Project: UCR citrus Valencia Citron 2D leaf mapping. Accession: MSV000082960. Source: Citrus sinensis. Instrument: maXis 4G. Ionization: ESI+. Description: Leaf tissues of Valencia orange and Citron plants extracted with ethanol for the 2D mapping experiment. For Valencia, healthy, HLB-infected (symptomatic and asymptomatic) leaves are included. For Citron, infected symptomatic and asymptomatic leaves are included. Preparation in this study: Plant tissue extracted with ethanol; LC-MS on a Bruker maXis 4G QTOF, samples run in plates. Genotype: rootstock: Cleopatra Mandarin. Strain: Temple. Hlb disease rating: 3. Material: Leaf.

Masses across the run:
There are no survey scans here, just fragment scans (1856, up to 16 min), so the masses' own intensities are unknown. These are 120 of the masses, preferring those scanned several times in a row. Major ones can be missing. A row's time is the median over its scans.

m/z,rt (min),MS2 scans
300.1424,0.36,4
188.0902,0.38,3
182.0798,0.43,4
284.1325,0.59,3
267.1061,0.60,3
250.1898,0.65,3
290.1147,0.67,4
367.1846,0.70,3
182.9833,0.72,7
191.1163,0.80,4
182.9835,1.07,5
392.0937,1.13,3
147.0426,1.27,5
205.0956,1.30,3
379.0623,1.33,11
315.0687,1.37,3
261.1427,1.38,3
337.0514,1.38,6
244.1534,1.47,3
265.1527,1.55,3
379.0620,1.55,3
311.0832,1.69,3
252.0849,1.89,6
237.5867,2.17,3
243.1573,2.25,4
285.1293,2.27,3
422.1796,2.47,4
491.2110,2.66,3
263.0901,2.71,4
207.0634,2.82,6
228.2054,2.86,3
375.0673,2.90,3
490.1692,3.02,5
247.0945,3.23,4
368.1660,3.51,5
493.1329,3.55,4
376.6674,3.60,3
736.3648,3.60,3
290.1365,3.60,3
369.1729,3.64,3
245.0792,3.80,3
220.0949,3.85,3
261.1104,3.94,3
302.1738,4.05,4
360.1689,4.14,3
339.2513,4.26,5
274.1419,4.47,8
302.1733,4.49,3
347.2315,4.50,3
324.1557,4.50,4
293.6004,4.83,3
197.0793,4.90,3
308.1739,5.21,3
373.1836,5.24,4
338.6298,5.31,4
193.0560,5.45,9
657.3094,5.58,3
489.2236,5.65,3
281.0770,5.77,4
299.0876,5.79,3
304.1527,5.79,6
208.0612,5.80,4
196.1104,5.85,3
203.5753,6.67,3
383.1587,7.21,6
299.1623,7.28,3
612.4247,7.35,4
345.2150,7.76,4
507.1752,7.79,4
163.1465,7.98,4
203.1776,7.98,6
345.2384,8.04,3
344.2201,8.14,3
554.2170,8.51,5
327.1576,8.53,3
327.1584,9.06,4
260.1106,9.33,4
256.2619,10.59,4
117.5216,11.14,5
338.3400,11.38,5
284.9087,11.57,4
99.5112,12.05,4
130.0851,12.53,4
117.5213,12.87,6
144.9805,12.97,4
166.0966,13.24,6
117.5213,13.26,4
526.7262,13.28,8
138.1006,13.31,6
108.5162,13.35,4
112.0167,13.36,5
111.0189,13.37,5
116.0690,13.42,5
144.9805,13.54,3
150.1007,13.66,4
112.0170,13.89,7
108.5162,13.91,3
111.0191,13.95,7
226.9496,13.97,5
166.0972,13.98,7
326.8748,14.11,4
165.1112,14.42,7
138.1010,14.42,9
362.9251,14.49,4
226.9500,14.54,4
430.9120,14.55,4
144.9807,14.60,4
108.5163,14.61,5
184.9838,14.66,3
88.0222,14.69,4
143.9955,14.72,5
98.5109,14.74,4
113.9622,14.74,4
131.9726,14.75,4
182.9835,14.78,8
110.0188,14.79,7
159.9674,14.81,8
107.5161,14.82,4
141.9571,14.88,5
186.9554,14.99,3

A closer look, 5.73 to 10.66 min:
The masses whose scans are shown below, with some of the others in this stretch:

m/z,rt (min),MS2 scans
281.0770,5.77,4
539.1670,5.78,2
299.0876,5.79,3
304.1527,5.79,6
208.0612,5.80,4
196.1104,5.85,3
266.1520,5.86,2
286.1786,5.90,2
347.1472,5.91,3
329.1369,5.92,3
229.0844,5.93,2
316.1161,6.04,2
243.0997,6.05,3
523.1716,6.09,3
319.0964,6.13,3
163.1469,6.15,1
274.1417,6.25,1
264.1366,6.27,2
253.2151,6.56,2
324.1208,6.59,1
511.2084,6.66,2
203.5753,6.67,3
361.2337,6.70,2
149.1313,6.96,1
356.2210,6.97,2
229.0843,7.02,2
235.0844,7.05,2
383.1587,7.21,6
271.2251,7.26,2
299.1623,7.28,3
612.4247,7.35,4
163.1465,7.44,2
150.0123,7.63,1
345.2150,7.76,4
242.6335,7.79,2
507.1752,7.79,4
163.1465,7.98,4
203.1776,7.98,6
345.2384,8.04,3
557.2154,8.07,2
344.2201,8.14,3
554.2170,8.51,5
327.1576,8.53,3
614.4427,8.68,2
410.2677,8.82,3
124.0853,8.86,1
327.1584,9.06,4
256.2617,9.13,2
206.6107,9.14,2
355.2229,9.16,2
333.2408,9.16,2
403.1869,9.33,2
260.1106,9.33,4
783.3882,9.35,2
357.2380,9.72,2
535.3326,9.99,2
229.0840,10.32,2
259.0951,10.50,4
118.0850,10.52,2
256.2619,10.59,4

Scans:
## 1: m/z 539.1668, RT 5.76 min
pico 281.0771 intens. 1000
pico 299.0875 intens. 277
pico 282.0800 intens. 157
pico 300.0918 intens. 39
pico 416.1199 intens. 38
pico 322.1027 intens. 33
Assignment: Composition C30H28NaO8+; not identified further. (p = 0.99)

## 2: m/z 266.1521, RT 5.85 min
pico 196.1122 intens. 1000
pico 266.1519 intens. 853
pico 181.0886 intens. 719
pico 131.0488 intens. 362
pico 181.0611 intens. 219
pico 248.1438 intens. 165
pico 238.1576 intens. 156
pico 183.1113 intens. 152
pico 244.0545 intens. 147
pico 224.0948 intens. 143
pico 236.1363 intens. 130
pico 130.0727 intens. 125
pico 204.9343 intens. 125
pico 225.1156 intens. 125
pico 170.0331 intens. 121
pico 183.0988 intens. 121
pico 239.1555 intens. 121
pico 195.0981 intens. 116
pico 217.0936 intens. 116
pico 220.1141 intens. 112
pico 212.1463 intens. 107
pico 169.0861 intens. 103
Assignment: C18H20NO+; most likely C18H19NO as [M+H]+. No structure assigned. A better scan would help confirm this. (p = 0.81).
Fragment ions: 266.1519: precursor; 238.1576: C17H20N+ loss of CO; 196.1122: C14H14N+ loss of C4H6O; 131.0488: C9H7O+
Ranked candidates for C18H19NO [M+H]+: N-methyl-3-phenyl-N-(2-phenylethyl)prop-2-enamide, CN(CCc1ccccc1)C(=O)C=Cc1ccccc1 (0.17); 3-phenyl-N-(4-propan-2-ylphenyl)prop-2-enamide, CC(C)c1ccc(NC(=O)C=Cc2ccccc2)cc1 (0.14); something else (0.69)

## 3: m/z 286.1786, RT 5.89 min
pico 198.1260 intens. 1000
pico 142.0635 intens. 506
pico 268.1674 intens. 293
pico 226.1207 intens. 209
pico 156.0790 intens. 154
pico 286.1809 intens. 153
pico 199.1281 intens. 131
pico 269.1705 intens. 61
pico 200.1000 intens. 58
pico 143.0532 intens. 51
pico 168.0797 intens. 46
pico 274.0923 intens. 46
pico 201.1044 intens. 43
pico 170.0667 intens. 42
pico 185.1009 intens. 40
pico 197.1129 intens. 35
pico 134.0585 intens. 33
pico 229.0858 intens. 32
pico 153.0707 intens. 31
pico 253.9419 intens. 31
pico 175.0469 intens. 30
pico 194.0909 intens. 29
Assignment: C18H24NO2+; most likely C18H23NO2 as [M+H]+. No structure assigned. (p = 0.93). Likely class: Indoles and derivatives.
Fragment ions: 286.1809: precursor; 268.1674: C18H22NO+ loss of H2O; 226.1207: C15H16NO+ loss of C3H8O; 198.1260: C14H16N+ loss of C4H8O2; 168.0797: C12H10N+; 156.0790: C11H10N+; 142.0635: C10H8N+

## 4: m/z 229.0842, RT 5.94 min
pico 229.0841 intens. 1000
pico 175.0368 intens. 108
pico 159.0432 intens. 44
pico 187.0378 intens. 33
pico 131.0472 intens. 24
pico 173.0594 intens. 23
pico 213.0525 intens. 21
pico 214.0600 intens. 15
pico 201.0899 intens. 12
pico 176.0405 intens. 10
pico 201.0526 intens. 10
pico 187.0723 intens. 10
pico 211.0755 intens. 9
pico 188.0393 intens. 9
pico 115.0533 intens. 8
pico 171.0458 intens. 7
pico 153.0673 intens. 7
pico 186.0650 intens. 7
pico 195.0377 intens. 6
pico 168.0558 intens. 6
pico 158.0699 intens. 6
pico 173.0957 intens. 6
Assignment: C14H13O3+; most likely C14H12O3 as [M+H]+. No structure assigned. (p = 0.96).
Fragment ions: 229.0841: precursor; 213.0525: C13H9O3+ loss of CH4; 211.0755: C14H11O2+ loss of H2O; 201.0899: C13H13O2+ loss of CO; 201.0526: C12H9O3+ loss of C2H4; 187.0723: C12H11O2+ loss of C2H2O; 187.0378: C11H7O3+ loss of C3H6; 175.0368: C10H7O3+ loss of C4H6; 173.0957: C12H13O+ loss of C2O2; 173.0594: C11H9O2+ loss of C3H4O; 159.0432: C10H7O2+ loss of C4H6O; 153.0673: C12H9+ loss of C2H4O3; 131.0472: C9H7O+ loss of C5H6O2; 115.0533: C9H7+
Ranked candidates for C14H12O3 [M+H]+: Seselin, CC1(C)C=Cc2c(ccc3ccc(=O)oc23)O1 (0.19); Xanthyletin, CC1(C)C=Cc2cc3ccc(=O)oc3cc2O1 (0.11); something else (0.70)

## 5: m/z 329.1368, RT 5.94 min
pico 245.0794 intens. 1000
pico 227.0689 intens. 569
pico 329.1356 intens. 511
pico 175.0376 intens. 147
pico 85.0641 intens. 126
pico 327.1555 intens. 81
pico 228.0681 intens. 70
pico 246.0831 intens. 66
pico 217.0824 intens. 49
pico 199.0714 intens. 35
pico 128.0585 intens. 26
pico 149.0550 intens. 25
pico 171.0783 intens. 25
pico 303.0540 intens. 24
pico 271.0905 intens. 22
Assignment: Composition C19H21O5+; not identified further. (p = 1.00). Likely class: Coumarins and derivatives.
Fragment ions: 329.1356: precursor; 245.0794: C14H13O4+ loss of C5H8O; 227.0689: C14H11O3+; 217.0824: C13H13O3+; 175.0376: C10H7O3+; 85.0641: C5H9O+
Ranked candidates for C19H22O6 [M+H-H2O]+: CC(C)CC(=O)OC1C(O)c2c(ccc3ccc(=O)oc23)OC1(C)C (0.13); something else (0.87)

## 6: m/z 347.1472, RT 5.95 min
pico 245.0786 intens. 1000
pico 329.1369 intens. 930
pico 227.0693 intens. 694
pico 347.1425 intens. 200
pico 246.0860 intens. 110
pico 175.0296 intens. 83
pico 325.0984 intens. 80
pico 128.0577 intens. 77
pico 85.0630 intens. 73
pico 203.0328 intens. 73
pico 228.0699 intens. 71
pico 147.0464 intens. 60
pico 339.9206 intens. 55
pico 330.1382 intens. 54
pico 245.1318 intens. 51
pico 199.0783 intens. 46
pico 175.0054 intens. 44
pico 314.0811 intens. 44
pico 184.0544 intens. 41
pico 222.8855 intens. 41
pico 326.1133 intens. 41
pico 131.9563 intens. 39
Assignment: C19H23O6+; most likely C19H22O6 as [M+H]+. No structure assigned. (p = 0.95).
Fragment ions: 347.1425: precursor; 329.1369: C19H21O5+ loss of H2O; 245.0786: C14H13O4+; 227.0693: C14H11O3+; 203.0328: C11H7O4+; 85.0630: C5H9O+
Ranked candidates for C19H22O6 [M+H]+: CC(C)CC(=O)OC1C(O)c2c(ccc3ccc(=O)oc23)OC1(C)C (0.47); CCC(C)C(=O)OC1C(O)c2c(ccc3ccc(=O)oc23)OC1(C)C (0.08); CC(C)CC(=O)OC1c2c(ccc3ccc(=O)oc23)OC(C)(C)C1O (0.03); something else (0.42)

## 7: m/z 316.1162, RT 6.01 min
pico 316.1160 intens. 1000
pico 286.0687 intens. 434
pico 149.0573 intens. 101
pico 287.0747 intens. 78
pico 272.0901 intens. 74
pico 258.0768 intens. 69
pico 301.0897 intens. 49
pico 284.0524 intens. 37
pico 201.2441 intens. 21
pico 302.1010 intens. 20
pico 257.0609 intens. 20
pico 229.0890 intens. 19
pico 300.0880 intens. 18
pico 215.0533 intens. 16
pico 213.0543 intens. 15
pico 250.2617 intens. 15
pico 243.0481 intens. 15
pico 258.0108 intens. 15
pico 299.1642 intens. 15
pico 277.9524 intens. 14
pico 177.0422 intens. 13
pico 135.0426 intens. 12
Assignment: C17H18NO5+; most likely C17H17NO5 as [M+H]+. No structure assigned. (p = 0.96). Likely class: Quinolines and derivatives.
Fragment ions: 316.1160: precursor; 302.1010: C16H16NO5+ loss of CH2; 286.0687: C15H12NO5+ loss of C2H6; 272.0901: C15H14NO4+ loss of C2H4O; 149.0573: C9H9O2+

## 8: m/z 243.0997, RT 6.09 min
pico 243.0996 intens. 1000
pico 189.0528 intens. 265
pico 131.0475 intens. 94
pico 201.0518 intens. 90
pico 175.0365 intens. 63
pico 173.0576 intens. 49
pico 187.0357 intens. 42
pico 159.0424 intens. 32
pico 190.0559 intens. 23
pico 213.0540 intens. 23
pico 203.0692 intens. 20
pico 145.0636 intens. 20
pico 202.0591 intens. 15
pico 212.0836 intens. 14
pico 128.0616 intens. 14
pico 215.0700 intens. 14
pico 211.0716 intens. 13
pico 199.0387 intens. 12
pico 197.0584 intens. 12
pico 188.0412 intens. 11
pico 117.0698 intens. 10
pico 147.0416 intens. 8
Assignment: Composition C15H15O3+; not identified further. (p = 1.00). Likely class: Coumarins and derivatives.
Fragment ions: 243.0996: precursor; 215.0700: C13H11O3+ loss of C2H4; 213.0540: C13H9O3+ loss of C2H6; 203.0692: C12H11O3+ loss of C3H4; 201.0518: C12H9O3+ loss of C3H6; 199.0387: C12H7O3+ loss of C3H8; 197.0584: C13H9O2+ loss of C2H6O; 189.0528: C11H9O3+ loss of C4H6; 187.0357: C11H7O3+ loss of C4H8; 175.0365: C10H7O3+ loss of C5H8; 173.0576: C11H9O2+ loss of C4H6O; 159.0424: C10H7O2+ loss of C5H8O; 145.0636: C10H9O+ loss of C5H6O2; 131.0475: C9H7O+

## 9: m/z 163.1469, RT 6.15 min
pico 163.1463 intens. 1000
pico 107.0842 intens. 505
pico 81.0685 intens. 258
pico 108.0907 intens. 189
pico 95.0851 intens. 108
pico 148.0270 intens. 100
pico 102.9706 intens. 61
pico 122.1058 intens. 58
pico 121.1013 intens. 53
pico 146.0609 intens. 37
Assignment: Composition C12H19+; not identified further. (p = 1.00).
Fragment ions: 163.1463: precursor; 121.1013: C9H13+ loss of C3H6; 107.0842: C8H11+ loss of C4H8; 95.0851: C7H11+ loss of C5H8; 81.0685: C6H9+ loss of C6H10

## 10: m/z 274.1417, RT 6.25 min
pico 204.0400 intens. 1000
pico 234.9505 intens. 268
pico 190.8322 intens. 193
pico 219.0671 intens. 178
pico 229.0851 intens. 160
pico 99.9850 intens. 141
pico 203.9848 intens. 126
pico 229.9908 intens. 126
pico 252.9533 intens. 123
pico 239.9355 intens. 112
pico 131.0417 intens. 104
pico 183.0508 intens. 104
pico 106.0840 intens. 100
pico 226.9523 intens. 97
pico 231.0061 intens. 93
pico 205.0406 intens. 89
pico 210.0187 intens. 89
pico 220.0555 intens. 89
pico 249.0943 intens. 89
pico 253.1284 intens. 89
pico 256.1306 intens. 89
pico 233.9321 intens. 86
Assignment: Best ion formula, uncertain: C16H20NO3+. A better scan would help confirm this. Much of the strong signal is not assigned to this ion.

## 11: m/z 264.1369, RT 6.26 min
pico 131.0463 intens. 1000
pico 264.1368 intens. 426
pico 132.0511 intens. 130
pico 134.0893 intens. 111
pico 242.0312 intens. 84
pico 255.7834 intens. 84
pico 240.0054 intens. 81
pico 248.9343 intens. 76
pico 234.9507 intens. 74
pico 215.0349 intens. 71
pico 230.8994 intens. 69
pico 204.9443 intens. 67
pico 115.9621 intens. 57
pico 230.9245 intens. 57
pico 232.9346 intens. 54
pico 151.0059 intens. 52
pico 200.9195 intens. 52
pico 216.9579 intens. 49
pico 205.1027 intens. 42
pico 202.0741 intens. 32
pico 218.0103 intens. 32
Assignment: Composition C18H18NO+; not identified further. A better scan would help confirm this. Much of the strong signal is not assigned to this ion.

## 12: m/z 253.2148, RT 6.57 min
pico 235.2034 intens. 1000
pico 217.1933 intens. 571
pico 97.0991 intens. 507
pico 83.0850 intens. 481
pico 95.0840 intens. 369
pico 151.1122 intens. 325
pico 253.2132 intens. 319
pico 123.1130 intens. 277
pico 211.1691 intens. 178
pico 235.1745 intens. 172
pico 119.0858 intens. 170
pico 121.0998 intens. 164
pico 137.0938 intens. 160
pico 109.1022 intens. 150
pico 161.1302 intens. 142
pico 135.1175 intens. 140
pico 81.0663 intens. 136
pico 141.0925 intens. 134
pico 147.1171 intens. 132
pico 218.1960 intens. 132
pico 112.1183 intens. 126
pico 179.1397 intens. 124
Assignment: Best ion formula, uncertain: C16H29O2+. (p = 0.89).
Fragment ions: 253.2132: precursor; 235.2034: C16H27O+ loss of H2O; 217.1933: C16H25+ loss of 2 H2O; 211.1691: C13H23O2+ loss of C3H6; 137.0938: C9H13O+; 121.0998: C9H13+; 119.0858: C9H11+; 97.0991: C7H13+; 95.0840: C7H11+; 83.0850: C6H11+

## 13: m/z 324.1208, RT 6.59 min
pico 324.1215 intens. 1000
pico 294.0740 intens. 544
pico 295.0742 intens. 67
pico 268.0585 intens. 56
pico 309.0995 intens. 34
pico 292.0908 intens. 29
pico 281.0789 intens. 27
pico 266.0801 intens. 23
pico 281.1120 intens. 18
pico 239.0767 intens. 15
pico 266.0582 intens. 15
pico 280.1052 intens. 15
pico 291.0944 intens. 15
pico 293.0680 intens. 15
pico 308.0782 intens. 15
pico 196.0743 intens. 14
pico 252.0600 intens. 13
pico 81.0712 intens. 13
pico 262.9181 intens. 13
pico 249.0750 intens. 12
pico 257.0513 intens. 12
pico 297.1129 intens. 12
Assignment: Composition C19H18NO4+; not identified further. (p = 1.00). Likely class: Quinolines and derivatives.
Fragment ions: 324.1215: precursor; 294.0740: C17H12NO4+ loss of C2H6; 281.0789: C17H13O4+ loss of C2H5N; 268.0585: C15H10NO4+ loss of C4H8; 266.0801: C16H12NO3+ loss of C3H6O

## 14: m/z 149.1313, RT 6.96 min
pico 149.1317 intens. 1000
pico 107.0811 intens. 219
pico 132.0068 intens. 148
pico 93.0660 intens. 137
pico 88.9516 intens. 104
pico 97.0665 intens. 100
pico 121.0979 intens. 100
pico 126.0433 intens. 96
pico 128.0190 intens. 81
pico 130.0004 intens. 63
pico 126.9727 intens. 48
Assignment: Best ion formula, uncertain: C11H17+. A better scan would help confirm this.

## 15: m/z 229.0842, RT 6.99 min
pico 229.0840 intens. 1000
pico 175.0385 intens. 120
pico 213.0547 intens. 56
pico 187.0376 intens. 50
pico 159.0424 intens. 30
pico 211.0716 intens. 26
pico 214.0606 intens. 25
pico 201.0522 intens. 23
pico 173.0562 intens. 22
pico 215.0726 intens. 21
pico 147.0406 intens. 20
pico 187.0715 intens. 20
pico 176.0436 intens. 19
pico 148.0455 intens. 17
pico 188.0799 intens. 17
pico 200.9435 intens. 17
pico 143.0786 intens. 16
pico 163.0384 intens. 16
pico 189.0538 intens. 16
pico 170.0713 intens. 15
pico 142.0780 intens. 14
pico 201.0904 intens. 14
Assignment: C14H13O3+; most likely C14H12O3 as [M+H]+. No structure assigned. (p = 0.90).
Fragment ions: 229.0840: precursor; 213.0547: C13H9O3+ loss of CH4; 201.0904: C13H13O2+ loss of CO; 201.0522: C12H9O3+ loss of C2H4; 189.0538: C11H9O3+ loss of C3H4; 187.0376: C11H7O3+ loss of C3H6; 175.0385: C10H7O3+ loss of C4H6; 163.0384: C9H7O3+ loss of C5H6; 159.0424: C10H7O2+ loss of C4H6O
Ranked candidates for C14H12O3 [M+H]+: Seselin, CC1(C)C=Cc2c(ccc3ccc(=O)oc23)O1 (0.18); Xanthyletin, CC1(C)C=Cc2cc3ccc(=O)oc3cc2O1 (0.11); something else (0.71)

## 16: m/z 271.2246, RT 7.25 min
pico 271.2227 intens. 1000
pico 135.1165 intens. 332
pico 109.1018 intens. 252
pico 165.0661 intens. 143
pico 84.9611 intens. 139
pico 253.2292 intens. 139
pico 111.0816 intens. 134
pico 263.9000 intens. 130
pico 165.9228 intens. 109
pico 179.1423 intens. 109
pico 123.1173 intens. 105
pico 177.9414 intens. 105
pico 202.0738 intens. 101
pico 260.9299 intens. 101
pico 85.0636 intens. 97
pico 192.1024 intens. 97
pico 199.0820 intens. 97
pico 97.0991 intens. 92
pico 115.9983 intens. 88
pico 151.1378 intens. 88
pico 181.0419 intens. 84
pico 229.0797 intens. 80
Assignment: Composition C16H31O3+; not identified further. A better scan would help confirm this.

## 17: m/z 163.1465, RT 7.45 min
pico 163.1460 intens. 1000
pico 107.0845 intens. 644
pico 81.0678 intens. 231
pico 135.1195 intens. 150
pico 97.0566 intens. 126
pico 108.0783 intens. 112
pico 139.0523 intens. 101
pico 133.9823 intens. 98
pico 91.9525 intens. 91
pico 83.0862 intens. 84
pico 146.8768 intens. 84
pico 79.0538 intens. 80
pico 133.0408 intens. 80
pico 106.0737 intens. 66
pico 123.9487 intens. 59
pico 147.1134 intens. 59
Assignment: Composition C12H19+; not identified further. A better scan would help confirm this. (p = 0.94).
Fragment ions: 163.1460: precursor; 107.0845: C8H11+ loss of C4H8; 83.0862: C6H11+ loss of C6H8; 81.0678: C6H9+ loss of C6H10; 79.0538: C6H7+ loss of C6H12

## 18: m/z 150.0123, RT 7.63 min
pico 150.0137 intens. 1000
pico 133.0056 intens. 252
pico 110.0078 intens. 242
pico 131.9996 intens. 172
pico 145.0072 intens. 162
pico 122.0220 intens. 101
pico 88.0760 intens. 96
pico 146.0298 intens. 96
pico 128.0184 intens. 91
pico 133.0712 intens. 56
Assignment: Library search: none. No confident formula. Neutral losses: H2O to 131.9996.

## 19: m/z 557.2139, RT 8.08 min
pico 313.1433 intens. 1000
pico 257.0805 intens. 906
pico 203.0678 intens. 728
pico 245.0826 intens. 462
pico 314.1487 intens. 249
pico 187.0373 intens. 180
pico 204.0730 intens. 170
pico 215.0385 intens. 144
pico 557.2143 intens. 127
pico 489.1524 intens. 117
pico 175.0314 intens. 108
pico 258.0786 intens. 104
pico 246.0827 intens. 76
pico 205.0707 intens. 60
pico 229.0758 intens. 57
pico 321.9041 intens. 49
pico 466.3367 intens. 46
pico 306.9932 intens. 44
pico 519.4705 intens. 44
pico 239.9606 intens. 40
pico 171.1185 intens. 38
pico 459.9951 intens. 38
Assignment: C33H33O8+; most likely C33H32O8 as [M+H]+. No structure assigned. (p = 0.94). Likely class: Coumarins and derivatives.
Fragment ions: 557.2143: precursor; 489.1524: C28H25O8+ loss of C5H8; 313.1433: C19H21O4+; 257.0805: C15H13O4+; 203.0678: C12H11O3+; 187.0373: C11H7O3+
Ranked candidates for C33H32O8 [M+H]+: C=CC(C)(C)c1c2c(c(OC3c4c(ccc5ccc(=O)oc45)OC(C)(C)C3O)c3ccc(=O)oc13)C=CC(C)(C)O2 (0.18); something else (0.82)

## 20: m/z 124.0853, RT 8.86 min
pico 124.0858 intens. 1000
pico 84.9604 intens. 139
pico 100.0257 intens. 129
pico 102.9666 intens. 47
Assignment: Likely inorganic or metal-containing ion. A better scan would help confirm this. (p = 0.72)

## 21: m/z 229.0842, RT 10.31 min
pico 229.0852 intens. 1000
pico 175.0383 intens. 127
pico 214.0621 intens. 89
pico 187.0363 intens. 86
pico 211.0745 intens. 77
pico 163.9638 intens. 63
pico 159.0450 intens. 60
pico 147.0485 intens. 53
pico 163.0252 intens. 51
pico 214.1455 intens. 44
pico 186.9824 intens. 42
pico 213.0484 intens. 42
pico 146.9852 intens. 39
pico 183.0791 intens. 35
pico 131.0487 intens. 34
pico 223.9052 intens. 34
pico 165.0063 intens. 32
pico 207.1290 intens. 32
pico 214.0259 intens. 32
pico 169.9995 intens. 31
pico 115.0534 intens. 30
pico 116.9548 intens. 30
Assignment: Best ion formula, uncertain: C14H13O3+.

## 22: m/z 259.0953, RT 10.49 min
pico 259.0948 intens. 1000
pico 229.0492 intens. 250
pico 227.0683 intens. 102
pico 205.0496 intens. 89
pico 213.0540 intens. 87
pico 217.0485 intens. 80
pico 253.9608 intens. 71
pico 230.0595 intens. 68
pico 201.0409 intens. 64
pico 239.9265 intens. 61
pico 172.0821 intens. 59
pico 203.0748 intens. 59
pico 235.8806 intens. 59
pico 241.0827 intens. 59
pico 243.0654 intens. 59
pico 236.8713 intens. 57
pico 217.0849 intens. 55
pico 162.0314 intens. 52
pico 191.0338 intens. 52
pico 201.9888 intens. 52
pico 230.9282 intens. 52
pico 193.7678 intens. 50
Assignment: Best ion formula, uncertain: C15H15O4+.

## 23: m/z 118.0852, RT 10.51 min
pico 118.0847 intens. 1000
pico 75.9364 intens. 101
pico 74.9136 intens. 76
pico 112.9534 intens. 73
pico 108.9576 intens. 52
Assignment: Composition C5H12NO2+; not identified further. A better scan would help confirm this.

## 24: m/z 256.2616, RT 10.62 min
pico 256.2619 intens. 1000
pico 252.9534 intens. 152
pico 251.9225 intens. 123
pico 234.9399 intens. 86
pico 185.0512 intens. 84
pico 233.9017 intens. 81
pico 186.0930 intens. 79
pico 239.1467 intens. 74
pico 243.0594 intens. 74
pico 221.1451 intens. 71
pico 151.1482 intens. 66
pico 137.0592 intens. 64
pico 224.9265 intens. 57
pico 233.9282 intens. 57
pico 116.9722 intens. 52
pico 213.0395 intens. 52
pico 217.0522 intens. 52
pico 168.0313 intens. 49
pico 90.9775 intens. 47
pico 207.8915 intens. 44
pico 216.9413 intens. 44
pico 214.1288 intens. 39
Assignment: Composition C16H34NO+; not identified further. A better scan would help confirm this.

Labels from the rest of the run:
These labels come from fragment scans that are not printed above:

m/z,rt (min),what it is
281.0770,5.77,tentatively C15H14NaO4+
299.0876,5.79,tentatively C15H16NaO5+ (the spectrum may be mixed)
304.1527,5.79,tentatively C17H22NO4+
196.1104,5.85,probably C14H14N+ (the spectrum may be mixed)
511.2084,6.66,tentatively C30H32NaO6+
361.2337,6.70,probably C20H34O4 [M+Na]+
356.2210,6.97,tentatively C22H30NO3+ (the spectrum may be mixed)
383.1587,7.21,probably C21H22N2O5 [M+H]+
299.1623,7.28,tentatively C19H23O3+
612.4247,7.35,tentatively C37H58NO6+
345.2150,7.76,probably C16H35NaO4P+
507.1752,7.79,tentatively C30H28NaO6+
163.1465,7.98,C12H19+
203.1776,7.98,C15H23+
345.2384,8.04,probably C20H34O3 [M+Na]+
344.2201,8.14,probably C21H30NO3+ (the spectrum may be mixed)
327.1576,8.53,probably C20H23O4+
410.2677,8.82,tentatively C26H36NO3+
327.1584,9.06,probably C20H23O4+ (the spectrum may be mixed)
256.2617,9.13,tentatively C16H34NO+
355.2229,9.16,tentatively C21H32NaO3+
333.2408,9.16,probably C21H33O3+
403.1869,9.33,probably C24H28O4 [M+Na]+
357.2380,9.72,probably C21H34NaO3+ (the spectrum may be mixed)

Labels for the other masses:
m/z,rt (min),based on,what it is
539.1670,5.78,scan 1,C30H28NaO8+
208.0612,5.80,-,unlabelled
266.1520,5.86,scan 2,probably C18H19NO [M+H]+
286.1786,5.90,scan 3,probably C18H23NO2 [M+H]+
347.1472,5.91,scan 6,probably C19H22O6 [M+H]+
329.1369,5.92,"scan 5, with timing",probably [M+H-H2O]+ of the molecule that gives 347.1472 (C19H22O6)
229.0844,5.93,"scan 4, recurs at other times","probably C14H12O3 [M+H]+ (perhaps background, or a peak's tail)"
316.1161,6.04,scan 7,probably C17H17NO5 [M+H]+
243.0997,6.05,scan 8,C15H15O3+
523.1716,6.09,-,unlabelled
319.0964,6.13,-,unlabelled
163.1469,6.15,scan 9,C12H19+
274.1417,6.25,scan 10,tentatively C16H20NO3+ (the spectrum may be mixed)
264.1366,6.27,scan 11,probably C18H18NO+ (the spectrum may be mixed)
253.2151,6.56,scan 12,tentatively C16H29O2+
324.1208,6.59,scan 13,C19H18NO4+
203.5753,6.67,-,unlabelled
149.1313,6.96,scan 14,tentatively C11H17+
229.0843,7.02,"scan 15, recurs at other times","probably C14H12O3 [M+H]+ (perhaps background, or a peak's tail)"
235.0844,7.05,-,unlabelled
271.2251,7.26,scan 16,probably C16H31O3+
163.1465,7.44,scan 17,probably C12H19+
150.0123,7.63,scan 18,unlabelled
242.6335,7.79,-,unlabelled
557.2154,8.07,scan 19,probably C33H32O8 [M+H]+
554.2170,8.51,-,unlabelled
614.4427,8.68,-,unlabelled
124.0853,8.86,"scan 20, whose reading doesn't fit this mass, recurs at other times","unlabelled (perhaps background, or a peak's tail)"
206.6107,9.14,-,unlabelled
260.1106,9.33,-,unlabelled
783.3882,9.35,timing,probably [2M+Na]+ of the molecule that gives 403.1869 (C24H28O4)
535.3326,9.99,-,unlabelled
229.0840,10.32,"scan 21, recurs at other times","tentatively C14H13O3+ (perhaps background, or a peak's tail)"
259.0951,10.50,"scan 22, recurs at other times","tentatively C15H15O4+ (perhaps background, or a peak's tail)"
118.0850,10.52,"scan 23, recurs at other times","probably C5H12NO2+ (perhaps background, or a peak's tail)"
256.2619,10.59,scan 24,probably C16H34NO+

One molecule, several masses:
- At 5.91 min, 2 masses probably come from one molecule, C19H22O6: 347.1472 [M+H]+ and 329.1369 [M+H-H2O]+.
- At 9.33 min, 2 masses probably come from one molecule, C24H28O4: 403.1869 [M+Na]+ and 783.3882 [2M+Na]+.